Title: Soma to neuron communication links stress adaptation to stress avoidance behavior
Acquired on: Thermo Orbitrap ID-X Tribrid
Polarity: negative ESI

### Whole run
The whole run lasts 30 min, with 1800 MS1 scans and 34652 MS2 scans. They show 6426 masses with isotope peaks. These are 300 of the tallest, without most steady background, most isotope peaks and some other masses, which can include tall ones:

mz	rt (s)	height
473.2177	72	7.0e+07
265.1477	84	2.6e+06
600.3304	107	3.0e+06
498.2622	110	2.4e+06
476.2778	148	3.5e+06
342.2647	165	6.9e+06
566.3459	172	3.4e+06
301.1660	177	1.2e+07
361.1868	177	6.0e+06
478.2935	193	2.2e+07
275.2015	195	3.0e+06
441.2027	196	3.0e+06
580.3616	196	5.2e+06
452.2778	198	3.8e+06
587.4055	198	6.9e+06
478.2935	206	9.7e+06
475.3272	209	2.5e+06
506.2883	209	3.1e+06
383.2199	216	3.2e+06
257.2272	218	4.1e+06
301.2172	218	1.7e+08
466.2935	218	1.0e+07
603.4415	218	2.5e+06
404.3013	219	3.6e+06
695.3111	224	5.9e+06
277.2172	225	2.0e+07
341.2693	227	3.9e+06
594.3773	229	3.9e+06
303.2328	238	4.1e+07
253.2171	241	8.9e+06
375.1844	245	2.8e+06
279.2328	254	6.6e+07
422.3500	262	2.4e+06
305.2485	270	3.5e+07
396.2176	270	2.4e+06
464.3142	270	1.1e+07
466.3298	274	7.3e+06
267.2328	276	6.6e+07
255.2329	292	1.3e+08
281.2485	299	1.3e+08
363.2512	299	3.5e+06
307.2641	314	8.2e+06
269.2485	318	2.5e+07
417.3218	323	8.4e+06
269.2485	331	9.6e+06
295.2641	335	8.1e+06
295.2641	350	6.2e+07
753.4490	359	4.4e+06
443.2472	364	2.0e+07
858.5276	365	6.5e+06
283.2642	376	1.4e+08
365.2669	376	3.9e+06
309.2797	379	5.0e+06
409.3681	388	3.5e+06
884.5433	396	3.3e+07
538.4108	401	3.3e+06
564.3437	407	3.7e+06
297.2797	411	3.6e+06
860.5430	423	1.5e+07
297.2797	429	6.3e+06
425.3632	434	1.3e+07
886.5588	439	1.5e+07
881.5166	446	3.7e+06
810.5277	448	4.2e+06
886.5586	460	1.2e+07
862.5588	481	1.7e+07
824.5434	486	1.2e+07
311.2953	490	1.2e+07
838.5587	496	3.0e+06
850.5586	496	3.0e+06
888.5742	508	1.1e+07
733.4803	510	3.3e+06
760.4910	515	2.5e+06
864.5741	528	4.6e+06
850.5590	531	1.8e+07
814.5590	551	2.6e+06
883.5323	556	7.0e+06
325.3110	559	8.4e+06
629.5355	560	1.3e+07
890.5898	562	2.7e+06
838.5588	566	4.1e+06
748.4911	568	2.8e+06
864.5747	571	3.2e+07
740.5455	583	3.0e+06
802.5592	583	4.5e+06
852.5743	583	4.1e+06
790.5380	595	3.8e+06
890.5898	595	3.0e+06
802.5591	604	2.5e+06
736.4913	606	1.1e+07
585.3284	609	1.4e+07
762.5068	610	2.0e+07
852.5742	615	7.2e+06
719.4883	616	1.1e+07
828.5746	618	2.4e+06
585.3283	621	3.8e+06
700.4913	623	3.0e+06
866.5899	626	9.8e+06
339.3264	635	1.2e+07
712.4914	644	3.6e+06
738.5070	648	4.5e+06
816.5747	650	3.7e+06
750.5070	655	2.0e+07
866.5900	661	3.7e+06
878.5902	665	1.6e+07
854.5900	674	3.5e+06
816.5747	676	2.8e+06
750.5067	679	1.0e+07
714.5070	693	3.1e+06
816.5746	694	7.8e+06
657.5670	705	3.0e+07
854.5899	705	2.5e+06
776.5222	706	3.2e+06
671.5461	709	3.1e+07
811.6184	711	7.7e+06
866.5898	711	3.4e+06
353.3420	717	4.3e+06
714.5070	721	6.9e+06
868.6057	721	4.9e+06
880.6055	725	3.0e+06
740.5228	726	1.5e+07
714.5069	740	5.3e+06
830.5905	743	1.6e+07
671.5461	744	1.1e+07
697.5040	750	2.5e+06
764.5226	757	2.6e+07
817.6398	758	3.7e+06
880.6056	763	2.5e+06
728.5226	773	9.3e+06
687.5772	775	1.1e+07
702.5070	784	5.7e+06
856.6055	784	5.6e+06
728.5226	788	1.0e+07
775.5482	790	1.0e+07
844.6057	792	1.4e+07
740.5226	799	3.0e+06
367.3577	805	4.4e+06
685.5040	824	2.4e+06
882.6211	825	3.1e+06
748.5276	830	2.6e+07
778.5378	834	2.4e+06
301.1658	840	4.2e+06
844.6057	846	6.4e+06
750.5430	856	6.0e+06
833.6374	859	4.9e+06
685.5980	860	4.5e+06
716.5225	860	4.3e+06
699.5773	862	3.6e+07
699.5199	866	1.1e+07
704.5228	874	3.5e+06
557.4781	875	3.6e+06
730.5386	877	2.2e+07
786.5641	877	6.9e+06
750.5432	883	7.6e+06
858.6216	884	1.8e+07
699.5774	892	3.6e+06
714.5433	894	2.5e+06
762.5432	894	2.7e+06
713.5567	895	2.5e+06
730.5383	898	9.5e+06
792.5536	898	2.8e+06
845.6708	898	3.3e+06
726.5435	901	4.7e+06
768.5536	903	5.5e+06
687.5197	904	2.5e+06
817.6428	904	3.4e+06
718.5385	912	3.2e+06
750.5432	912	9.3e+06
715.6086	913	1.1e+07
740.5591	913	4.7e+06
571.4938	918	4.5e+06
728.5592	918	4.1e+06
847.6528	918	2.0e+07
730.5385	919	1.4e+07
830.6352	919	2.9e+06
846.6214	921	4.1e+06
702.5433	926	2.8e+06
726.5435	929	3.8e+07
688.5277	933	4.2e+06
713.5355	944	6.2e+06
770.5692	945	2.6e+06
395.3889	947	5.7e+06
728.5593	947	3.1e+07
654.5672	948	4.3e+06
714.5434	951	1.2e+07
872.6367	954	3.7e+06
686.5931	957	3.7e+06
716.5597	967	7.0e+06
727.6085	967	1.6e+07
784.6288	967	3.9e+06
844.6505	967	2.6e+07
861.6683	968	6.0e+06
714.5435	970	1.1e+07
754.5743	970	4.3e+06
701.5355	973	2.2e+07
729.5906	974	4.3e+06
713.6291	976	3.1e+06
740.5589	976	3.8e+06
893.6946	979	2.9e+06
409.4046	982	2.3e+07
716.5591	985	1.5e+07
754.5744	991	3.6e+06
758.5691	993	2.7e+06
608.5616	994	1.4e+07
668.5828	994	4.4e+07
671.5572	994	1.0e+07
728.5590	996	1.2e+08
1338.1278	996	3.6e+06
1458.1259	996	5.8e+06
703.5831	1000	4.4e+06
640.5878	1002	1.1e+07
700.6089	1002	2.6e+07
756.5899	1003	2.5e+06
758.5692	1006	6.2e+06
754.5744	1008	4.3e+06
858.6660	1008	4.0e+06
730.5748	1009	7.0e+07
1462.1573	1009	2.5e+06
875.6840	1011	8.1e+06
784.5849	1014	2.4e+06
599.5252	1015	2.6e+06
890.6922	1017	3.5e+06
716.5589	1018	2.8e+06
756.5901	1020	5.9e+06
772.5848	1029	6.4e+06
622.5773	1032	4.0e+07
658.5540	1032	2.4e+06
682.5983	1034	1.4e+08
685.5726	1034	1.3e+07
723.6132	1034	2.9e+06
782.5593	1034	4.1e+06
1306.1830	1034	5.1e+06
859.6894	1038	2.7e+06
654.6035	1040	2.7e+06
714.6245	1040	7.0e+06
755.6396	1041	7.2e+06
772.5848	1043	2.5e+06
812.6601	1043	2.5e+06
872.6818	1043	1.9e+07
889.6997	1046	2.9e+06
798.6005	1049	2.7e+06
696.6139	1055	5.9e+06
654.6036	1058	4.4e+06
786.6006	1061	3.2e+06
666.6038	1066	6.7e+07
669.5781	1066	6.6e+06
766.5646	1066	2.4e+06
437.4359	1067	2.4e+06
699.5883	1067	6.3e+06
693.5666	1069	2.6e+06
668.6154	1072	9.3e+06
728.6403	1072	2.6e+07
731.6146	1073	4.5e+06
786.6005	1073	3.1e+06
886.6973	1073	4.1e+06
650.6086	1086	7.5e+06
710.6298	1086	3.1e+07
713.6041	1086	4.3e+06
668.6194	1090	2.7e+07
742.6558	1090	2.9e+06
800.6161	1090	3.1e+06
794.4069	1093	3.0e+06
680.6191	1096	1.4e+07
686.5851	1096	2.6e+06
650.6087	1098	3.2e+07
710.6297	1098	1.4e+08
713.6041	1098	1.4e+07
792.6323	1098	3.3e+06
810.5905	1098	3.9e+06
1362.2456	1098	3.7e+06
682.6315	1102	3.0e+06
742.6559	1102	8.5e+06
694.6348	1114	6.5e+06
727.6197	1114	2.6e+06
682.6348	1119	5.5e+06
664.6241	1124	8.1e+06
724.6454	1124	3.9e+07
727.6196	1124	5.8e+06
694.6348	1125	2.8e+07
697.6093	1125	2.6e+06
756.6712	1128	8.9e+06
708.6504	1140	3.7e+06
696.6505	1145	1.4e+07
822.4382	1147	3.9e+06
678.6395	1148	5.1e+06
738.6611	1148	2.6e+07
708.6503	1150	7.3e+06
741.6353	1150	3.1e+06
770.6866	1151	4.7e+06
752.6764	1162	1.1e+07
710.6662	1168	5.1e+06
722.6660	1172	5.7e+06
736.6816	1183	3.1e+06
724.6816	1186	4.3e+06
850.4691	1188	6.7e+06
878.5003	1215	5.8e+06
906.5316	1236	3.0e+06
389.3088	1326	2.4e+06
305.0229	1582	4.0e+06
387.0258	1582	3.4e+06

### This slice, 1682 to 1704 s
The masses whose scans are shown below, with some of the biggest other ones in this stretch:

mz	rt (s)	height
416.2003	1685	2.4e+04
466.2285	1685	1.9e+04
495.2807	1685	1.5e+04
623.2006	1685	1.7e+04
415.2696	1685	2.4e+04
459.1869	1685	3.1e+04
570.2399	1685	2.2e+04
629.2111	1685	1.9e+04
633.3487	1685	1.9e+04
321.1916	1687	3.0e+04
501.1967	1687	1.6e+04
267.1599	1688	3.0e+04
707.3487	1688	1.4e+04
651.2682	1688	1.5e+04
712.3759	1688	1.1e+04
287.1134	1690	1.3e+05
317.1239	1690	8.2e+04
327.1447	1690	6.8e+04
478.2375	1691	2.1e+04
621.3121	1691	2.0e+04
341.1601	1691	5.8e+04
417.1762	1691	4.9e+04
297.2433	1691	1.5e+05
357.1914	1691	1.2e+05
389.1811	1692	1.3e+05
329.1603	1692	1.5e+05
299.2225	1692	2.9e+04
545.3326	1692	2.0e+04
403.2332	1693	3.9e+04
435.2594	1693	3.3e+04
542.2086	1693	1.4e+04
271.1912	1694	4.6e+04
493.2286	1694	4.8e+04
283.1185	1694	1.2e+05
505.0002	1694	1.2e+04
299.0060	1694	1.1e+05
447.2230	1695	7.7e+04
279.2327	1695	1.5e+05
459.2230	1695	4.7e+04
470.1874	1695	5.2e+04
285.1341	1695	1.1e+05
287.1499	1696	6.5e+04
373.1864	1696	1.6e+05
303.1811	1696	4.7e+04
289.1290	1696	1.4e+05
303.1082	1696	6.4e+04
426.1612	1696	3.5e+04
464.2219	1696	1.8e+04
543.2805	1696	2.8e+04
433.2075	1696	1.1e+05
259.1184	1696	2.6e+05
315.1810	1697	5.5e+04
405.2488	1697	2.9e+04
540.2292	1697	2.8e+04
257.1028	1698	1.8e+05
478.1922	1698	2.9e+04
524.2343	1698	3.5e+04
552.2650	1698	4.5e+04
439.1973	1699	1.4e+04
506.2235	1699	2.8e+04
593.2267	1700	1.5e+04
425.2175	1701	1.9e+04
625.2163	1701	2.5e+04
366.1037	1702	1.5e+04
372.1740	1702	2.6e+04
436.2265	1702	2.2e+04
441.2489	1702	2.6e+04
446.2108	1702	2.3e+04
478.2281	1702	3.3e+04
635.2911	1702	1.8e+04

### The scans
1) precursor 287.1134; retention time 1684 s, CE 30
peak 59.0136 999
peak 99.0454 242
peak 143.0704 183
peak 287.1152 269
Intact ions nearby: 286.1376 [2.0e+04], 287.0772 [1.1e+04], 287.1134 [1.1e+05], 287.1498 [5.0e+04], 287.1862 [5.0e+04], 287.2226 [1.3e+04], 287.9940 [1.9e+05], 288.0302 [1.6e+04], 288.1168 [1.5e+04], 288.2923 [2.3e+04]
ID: Ion formula probably C13H19O7-. The spectrum may be mixed.
Fragment ions:
  287.1152: precursor
  143.0704: C7H11O3-
  99.0454: C5H7O2-
  59.0136: C2H3O2-

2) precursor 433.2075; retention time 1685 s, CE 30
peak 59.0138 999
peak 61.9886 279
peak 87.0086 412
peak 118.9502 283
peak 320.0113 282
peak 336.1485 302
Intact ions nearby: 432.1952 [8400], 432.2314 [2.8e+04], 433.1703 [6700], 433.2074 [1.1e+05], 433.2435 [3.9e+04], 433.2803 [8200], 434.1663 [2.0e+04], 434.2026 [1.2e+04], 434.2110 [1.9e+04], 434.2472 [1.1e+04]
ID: The ion is C20H33O10-. This scan alone may not settle the call.
Fragment ions:
  87.0086: C3H3O3-
  59.0138: C2H3O2-

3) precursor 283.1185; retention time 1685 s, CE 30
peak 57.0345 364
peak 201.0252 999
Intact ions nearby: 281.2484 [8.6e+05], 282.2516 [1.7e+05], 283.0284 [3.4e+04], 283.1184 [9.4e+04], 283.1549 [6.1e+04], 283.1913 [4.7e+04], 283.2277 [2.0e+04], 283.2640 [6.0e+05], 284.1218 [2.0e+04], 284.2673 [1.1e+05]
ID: Ion formula probably C14H19O6-. This scan alone may not settle the call. The spectrum may be mixed.

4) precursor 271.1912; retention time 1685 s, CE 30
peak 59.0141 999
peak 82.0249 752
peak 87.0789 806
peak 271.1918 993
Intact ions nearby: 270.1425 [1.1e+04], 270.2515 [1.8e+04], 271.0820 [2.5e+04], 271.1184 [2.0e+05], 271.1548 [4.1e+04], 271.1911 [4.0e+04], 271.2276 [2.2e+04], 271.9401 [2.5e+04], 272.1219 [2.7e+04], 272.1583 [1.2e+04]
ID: Ion formula probably C15H27O4-. The spectrum may be mixed.

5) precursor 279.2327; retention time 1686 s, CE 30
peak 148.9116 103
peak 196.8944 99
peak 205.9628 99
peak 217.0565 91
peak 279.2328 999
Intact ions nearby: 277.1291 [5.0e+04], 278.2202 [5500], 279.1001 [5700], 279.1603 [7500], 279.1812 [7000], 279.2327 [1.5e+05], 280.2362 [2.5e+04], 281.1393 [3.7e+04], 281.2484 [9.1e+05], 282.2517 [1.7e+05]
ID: The ion is C18H31O2-. This scan alone may not settle the call.

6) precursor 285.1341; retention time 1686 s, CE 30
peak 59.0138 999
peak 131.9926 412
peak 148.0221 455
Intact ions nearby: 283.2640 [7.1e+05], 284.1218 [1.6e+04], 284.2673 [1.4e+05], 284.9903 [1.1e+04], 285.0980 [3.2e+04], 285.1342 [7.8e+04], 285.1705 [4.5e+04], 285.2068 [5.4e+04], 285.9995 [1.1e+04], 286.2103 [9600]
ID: The ion is C14H21O6-. This scan alone may not settle the call. The spectrum may be mixed.
Fragment ions:
  59.0138: C2H3O2-

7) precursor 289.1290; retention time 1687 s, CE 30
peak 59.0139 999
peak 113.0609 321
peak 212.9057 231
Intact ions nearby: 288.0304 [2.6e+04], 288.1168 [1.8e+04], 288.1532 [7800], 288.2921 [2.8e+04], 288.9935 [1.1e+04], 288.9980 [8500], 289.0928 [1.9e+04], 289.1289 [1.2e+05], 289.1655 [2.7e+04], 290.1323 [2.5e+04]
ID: Ion formula probably C13H21O7-.
Fragment ions:
  113.0609: C6H9O2-
  59.0139: C2H3O2-

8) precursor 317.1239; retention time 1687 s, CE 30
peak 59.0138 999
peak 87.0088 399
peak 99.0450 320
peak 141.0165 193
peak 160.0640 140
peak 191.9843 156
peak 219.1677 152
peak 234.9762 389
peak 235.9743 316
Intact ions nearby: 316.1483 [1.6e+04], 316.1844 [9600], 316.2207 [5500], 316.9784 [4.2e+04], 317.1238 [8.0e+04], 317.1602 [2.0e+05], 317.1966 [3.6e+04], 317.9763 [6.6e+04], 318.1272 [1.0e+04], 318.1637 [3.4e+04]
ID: Ion formula probably C14H21O8-. This ion alone may not settle the call. The spectrum may be mixed.
Fragment ions:
  99.0450: C5H7O2-
  87.0088: C3H3O3-
  59.0138: C2H3O2-

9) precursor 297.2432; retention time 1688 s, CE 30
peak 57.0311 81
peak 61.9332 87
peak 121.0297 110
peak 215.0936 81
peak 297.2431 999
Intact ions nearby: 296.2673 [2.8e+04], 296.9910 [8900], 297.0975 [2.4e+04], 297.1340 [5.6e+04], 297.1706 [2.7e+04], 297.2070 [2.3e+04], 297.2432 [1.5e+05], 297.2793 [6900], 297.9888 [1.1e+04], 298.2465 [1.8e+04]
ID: Ion formula probably C18H33O3-. This scan alone may not settle the call. The spectrum may be mixed.

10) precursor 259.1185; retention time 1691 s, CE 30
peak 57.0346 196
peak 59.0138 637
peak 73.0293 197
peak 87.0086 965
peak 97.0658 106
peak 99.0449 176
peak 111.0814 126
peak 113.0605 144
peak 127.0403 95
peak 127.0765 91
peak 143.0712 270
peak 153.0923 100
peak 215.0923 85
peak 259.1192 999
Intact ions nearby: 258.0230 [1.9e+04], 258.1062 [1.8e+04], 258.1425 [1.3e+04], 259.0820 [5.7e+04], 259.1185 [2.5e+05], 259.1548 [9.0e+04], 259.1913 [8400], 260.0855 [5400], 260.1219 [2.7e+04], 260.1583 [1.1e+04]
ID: The ion is C12H19O6-.
Fragment ions:
  259.1192: precursor
  215.0923: C10H15O5- (C2H4O lost)
  153.0923: C9H13O2-
  143.0712: C7H11O3-
  127.0765: C7H11O2-
  127.0403: C6H7O3-
  113.0605: C6H9O2-
  111.0814: C7H11O-
  99.0449: C5H7O2-
  97.0658: C6H9O-
  87.0086: C3H3O3-
  73.0293: C3H5O2-
  59.0138: C2H3O2-
  57.0346: C3H5O-

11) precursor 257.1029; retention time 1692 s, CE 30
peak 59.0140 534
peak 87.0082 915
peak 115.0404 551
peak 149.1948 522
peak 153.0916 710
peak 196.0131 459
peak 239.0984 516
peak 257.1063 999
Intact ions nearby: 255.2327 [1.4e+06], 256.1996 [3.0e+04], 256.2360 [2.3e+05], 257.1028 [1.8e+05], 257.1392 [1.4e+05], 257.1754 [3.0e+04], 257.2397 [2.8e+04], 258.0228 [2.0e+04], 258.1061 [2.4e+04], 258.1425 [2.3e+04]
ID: The ion is C12H17O6-.
Fragment ions:
  153.0916: C9H13O2-
  115.0404: C5H7O3-
  87.0082: C3H3O3-
  59.0140: C2H3O2-

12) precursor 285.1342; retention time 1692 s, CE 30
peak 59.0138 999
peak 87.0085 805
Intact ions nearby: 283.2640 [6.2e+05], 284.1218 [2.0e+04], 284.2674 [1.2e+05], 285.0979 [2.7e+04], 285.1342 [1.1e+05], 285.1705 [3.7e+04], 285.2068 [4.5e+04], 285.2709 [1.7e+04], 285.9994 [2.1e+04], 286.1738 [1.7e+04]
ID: The ion is C14H21O6-.
Fragment ions:
  87.0085: C3H3O3-
  59.0138: C2H3O2-

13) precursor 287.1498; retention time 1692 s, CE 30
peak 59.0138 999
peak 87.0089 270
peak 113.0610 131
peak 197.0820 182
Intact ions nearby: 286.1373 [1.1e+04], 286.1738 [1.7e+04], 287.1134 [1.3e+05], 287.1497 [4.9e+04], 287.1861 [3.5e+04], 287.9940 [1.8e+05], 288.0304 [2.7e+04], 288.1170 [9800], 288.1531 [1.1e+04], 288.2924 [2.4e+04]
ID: C14H23O6-; most likely C14H24O6 as [M-H]-. No structure assigned. The spectrum may be mixed.
Fragment ions:
  197.0820: C10H13O4- (C4H10O2 lost)
  113.0610: C6H9O2-
  87.0089: C3H3O3-
  59.0138: C2H3O2-

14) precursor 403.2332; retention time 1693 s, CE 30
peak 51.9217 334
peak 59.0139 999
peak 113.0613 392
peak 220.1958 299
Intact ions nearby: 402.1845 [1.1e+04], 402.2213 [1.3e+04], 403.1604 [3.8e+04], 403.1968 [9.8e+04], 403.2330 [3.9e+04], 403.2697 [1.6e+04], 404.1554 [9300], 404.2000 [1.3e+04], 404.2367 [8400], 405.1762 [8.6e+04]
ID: The ion is C20H35O8-.
Fragment ions:
  113.0613: C6H9O2-
  59.0139: C2H3O2-

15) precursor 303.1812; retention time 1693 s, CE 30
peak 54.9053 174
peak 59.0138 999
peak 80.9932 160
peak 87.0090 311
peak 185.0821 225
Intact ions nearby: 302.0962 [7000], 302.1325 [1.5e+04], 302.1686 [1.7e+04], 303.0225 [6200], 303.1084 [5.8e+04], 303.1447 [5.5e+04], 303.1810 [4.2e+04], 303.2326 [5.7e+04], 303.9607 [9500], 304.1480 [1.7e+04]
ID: Ion formula probably C15H27O6-. The spectrum may be mixed.
Fragment ions:
  185.0821: C9H13O4-
  87.0090: C3H3O3-
  59.0138: C2H3O2-

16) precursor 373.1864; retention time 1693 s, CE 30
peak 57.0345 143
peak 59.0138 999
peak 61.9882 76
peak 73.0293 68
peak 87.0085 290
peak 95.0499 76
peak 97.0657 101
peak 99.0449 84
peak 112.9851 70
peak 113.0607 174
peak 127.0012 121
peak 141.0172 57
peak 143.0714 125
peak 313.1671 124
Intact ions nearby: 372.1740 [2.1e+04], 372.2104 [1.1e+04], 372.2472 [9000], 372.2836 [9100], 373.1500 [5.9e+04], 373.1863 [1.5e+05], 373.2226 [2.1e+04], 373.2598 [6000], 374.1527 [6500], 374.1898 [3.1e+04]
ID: The ion is C18H29O8-.
Fragment ions:
  143.0714: C7H11O3-
  113.0607: C6H9O2-
  99.0449: C5H7O2-
  97.0657: C6H9O-
  95.0499: C6H7O-
  87.0085: C3H3O3-
  73.0293: C3H5O2-
  59.0138: C2H3O2-
  57.0345: C3H5O-

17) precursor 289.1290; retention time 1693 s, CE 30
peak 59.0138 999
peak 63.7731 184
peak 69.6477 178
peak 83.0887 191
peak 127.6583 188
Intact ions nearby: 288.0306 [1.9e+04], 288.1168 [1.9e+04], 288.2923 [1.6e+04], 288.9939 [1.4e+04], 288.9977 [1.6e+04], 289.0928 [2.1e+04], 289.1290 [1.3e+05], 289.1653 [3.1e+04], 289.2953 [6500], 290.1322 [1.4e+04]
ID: Ion formula probably C13H21O7-.
Fragment ions:
  59.0138: C2H3O2-

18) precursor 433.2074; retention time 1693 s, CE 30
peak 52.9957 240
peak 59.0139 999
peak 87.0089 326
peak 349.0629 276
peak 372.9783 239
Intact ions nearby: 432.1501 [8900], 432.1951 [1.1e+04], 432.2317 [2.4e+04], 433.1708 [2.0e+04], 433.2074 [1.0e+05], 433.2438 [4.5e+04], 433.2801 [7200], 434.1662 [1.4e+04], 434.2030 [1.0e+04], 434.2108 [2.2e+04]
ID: The ion is C20H33O10-.
Fragment ions:
  87.0089: C3H3O3-
  59.0139: C2H3O2-

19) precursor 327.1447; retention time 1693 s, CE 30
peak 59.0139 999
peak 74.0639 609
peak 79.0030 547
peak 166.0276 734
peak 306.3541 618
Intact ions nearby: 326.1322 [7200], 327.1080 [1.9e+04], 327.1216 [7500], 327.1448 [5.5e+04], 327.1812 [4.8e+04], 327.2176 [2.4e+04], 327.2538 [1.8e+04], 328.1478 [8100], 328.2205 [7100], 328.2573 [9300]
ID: Ion formula probably C16H23O7-. This scan alone may not settle the call. The spectrum may be mixed.
Fragment ions:
  166.0276: C8H6O4-•
  59.0139: C2H3O2-

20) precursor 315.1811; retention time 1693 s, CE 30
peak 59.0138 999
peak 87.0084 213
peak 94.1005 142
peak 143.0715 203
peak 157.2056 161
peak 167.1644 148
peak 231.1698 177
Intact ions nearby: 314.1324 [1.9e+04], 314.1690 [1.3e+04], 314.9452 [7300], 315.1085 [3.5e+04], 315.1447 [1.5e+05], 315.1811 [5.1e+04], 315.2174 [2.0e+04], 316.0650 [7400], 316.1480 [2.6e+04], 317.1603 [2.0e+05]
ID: The ion is C16H27O6-.
Fragment ions:
  143.0715: C7H11O3-
  87.0084: C3H3O3-
  59.0138: C2H3O2-

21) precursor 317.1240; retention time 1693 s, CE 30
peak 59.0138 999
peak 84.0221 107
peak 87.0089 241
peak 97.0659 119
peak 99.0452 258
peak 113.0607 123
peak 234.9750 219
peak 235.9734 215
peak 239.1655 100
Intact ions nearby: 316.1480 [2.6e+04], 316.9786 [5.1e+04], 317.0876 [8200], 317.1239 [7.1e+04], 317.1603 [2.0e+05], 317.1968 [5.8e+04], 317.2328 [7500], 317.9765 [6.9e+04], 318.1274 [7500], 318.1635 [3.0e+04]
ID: Ion formula probably C14H21O8-. This spectrum alone may not be enough to confirm it. The spectrum may be mixed.
Fragment ions:
  113.0607: C6H9O2-
  99.0452: C5H7O2-
  97.0659: C6H9O-
  87.0089: C3H3O3-
  59.0138: C2H3O2-

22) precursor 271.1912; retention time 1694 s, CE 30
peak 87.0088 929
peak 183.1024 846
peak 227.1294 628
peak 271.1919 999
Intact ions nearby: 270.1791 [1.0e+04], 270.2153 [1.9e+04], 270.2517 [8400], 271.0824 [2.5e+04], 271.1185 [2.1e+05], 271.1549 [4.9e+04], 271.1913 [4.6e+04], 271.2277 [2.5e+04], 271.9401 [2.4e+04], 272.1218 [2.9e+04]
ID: The ion is C15H27O4-.
Fragment ions:
  271.1919: precursor
  227.1294: C12H19O4- (C3H8 lost)
  183.1024: C10H15O3- (C5H12O lost)
  87.0088: C3H3O3-

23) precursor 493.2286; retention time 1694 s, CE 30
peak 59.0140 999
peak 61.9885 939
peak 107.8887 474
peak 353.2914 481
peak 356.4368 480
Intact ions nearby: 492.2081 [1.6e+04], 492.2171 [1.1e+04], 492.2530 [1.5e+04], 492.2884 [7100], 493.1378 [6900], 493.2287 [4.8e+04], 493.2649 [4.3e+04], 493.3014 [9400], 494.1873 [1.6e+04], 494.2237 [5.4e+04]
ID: Ion formula probably C22H37O12-. This ion alone may not settle the call. Much of the strong signal is not assigned to this ion. The spectrum may be mixed.

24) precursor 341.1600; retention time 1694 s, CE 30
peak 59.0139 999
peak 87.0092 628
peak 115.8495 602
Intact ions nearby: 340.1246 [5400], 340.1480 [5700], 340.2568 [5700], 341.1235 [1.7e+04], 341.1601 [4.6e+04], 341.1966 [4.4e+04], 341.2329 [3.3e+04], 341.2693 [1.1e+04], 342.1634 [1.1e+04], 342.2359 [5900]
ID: The ion is C17H25O7-.
Fragment ions:
  87.0092: C3H3O3-
  59.0139: C2H3O2-

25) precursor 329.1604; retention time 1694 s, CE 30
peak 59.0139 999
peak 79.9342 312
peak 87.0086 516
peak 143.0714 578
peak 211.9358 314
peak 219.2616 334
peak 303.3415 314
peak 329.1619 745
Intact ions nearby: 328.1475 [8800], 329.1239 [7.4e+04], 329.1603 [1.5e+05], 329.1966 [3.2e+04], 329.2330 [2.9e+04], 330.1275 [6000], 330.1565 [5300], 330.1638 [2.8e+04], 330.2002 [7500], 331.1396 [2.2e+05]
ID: The ion is C16H25O7-. This scan alone may not settle the call.
Fragment ions:
  329.1619: precursor
  143.0714: C7H11O3-
  87.0086: C3H3O3-
  59.0139: C2H3O2-

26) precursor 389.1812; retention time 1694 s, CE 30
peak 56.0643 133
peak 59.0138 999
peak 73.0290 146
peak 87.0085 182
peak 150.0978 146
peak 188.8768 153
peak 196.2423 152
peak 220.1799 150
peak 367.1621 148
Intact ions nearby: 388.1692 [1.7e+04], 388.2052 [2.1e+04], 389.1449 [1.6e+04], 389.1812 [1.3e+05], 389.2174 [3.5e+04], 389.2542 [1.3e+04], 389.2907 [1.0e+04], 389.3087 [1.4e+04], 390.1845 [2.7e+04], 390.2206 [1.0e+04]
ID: Ion formula probably C18H29O9-.
Fragment ions:
  87.0085: C3H3O3-
  73.0290: C3H5O2-
  59.0138: C2H3O2-

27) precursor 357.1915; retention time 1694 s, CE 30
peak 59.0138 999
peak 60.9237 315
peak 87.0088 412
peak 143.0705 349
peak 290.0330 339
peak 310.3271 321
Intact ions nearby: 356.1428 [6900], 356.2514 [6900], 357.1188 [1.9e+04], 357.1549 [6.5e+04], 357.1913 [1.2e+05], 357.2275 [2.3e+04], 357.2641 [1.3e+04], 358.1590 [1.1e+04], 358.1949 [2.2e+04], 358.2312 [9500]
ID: The ion is C18H29O7-.
Fragment ions:
  143.0705: C7H11O3-
  87.0088: C3H3O3-
  59.0138: C2H3O2-

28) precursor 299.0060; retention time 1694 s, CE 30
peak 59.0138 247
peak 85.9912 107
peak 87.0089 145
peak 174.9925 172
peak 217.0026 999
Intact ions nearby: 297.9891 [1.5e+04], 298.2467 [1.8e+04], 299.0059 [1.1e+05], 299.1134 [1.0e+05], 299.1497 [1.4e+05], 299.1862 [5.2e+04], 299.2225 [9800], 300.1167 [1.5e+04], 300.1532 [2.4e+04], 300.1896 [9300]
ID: No confident formula. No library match. The spectrum may be mixed.

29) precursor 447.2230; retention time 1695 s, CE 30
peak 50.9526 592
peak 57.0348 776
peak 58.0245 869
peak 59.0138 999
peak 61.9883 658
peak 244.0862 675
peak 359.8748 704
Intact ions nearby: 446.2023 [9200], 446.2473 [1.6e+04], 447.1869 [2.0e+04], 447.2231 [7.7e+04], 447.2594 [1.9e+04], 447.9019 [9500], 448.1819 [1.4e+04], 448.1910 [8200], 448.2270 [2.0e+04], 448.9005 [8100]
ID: Ion formula probably C21H35O10-. This scan alone may not settle the call. Much of the strong signal is not assigned to this ion.

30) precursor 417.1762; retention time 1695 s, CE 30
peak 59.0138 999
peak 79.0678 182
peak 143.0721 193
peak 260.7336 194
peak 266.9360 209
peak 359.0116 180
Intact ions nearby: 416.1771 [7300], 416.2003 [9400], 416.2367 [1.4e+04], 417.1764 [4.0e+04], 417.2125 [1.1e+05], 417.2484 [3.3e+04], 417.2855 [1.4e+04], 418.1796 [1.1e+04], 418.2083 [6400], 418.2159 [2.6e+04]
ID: The ion is C19H29O10-. This scan alone may not settle the call. The spectrum may be mixed.
Fragment ions:
  143.0721: C7H11O3-
  59.0138: C2H3O2-

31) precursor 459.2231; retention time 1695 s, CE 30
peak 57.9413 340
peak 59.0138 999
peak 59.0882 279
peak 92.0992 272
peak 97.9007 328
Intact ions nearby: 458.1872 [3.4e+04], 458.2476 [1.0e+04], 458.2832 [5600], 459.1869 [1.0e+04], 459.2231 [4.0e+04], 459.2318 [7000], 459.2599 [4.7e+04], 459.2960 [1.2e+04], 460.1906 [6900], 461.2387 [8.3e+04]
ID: Ion formula probably C22H35O10-. This scan alone may not settle the call. Much of the strong signal is not assigned to this ion. The spectrum may be mixed.

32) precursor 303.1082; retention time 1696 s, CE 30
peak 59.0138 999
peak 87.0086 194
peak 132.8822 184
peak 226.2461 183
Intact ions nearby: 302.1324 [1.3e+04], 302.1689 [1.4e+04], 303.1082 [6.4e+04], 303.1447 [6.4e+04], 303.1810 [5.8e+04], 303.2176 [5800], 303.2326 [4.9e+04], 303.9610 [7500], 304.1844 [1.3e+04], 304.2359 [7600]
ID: The ion is C13H19O8-.
Fragment ions:
  87.0086: C3H3O3-
  59.0138: C2H3O2-

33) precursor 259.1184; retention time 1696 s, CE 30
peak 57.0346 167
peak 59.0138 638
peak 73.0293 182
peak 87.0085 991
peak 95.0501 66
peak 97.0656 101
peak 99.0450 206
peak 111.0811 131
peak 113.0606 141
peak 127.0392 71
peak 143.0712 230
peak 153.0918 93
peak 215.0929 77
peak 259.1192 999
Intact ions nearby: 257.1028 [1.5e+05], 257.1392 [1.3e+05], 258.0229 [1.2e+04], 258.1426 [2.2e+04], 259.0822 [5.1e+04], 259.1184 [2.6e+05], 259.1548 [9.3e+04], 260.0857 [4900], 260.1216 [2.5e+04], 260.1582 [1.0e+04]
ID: The ion is C12H19O6-.
Fragment ions:
  259.1192: precursor
  215.0929: C10H15O5- (C2H4O lost)
  153.0918: C9H13O2-
  143.0712: C7H11O3-
  127.0392: C6H7O3-
  113.0606: C6H9O2-
  111.0811: C7H11O-
  99.0450: C5H7O2-
  97.0656: C6H9O-
  95.0501: C6H7O-
  87.0085: C3H3O3-
  73.0293: C3H5O2-
  59.0138: C2H3O2-
  57.0346: C3H5O-

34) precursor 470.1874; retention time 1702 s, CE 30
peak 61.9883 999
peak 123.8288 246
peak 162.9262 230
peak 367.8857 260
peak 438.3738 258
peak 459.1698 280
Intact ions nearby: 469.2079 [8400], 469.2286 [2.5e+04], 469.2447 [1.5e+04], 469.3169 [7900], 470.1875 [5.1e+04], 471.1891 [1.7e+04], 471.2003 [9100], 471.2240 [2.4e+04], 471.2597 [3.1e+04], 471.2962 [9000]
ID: Candidate ion formulas, none certain: C18H32NO13- 0.10. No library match.

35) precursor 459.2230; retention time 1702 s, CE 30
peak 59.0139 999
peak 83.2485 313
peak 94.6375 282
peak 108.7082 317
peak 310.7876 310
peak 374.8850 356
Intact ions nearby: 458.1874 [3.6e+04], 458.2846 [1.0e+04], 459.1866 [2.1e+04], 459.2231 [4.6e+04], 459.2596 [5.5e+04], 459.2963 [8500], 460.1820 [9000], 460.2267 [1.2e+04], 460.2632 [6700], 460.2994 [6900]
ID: Ion formula probably C22H35O10-. This scan alone may not settle the call. Much of the strong signal is not assigned to this ion. The spectrum may be mixed.

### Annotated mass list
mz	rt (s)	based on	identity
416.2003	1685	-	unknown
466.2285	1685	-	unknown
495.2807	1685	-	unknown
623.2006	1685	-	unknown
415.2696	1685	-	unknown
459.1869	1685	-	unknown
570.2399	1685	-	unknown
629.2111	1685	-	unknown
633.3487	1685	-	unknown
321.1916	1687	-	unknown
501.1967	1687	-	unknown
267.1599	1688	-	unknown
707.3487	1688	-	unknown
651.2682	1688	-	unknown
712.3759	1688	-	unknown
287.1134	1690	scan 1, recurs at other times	tentatively C13H19O7- (the spectrum may be mixed) (perhaps background, or a peak's tail)
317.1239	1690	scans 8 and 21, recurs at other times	tentatively C14H21O8- (the spectrum may be mixed) (perhaps background, or a peak's tail)
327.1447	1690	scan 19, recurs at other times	tentatively C16H23O7- (the spectrum may be mixed) (perhaps background, or a peak's tail)
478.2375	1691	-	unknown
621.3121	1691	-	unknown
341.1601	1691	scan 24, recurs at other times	C17H25O7- (perhaps background, or a peak's tail)
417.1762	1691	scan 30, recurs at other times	probably C19H29O10- (the spectrum may be mixed) (perhaps background, or a peak's tail)
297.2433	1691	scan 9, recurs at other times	tentatively C18H33O3- (the spectrum may be mixed) (perhaps background, or a peak's tail)
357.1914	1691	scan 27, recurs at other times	C18H29O7- (perhaps background, or a peak's tail)
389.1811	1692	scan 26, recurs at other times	tentatively C18H29O9- (perhaps background, or a peak's tail)
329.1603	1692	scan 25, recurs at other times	probably C16H25O7- (perhaps background, or a peak's tail)
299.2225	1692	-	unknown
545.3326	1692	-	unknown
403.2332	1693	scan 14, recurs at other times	C20H35O8- (perhaps background, or a peak's tail)
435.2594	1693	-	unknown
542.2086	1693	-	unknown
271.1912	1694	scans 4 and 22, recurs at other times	tentatively C15H27O4- (the spectrum may be mixed) (perhaps background, or a peak's tail)
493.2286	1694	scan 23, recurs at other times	tentatively C22H37O12- (the spectrum may be mixed) (perhaps background, or a peak's tail)
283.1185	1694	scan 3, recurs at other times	tentatively C14H19O6- (the spectrum may be mixed) (perhaps background, or a peak's tail)
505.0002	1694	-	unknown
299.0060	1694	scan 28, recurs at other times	unknown (perhaps background, or a peak's tail)
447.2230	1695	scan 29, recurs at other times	tentatively C21H35O10- (the spectrum may be mixed) (perhaps background, or a peak's tail)
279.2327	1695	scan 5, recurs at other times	probably C18H31O2- (perhaps background, or a peak's tail)
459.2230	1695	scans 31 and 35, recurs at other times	tentatively C22H35O10- (the spectrum may be mixed) (perhaps background, or a peak's tail)
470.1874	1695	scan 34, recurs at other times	unknown (perhaps background, or a peak's tail)
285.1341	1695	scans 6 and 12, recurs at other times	probably C14H21O6- (the spectrum may be mixed) (perhaps background, or a peak's tail)
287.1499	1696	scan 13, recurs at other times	probably C14H24O6 [M-H]- (the spectrum may be mixed) (perhaps background, or a peak's tail)
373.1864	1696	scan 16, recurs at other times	C18H29O8- (perhaps background, or a peak's tail)
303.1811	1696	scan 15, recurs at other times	tentatively C15H27O6- (the spectrum may be mixed) (perhaps background, or a peak's tail)
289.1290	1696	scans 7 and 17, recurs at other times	tentatively C13H21O7- (perhaps background, or a peak's tail)
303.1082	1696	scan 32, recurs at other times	C13H19O8- (perhaps background, or a peak's tail)
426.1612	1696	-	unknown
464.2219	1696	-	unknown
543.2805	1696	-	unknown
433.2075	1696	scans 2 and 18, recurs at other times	probably C20H33O10- (perhaps background, or a peak's tail)
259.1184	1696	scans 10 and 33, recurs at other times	C12H19O6- (perhaps background, or a peak's tail)
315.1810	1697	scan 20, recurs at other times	C16H27O6- (perhaps background, or a peak's tail)
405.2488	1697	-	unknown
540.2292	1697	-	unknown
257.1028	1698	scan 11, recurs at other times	C12H17O6- (perhaps background, or a peak's tail)
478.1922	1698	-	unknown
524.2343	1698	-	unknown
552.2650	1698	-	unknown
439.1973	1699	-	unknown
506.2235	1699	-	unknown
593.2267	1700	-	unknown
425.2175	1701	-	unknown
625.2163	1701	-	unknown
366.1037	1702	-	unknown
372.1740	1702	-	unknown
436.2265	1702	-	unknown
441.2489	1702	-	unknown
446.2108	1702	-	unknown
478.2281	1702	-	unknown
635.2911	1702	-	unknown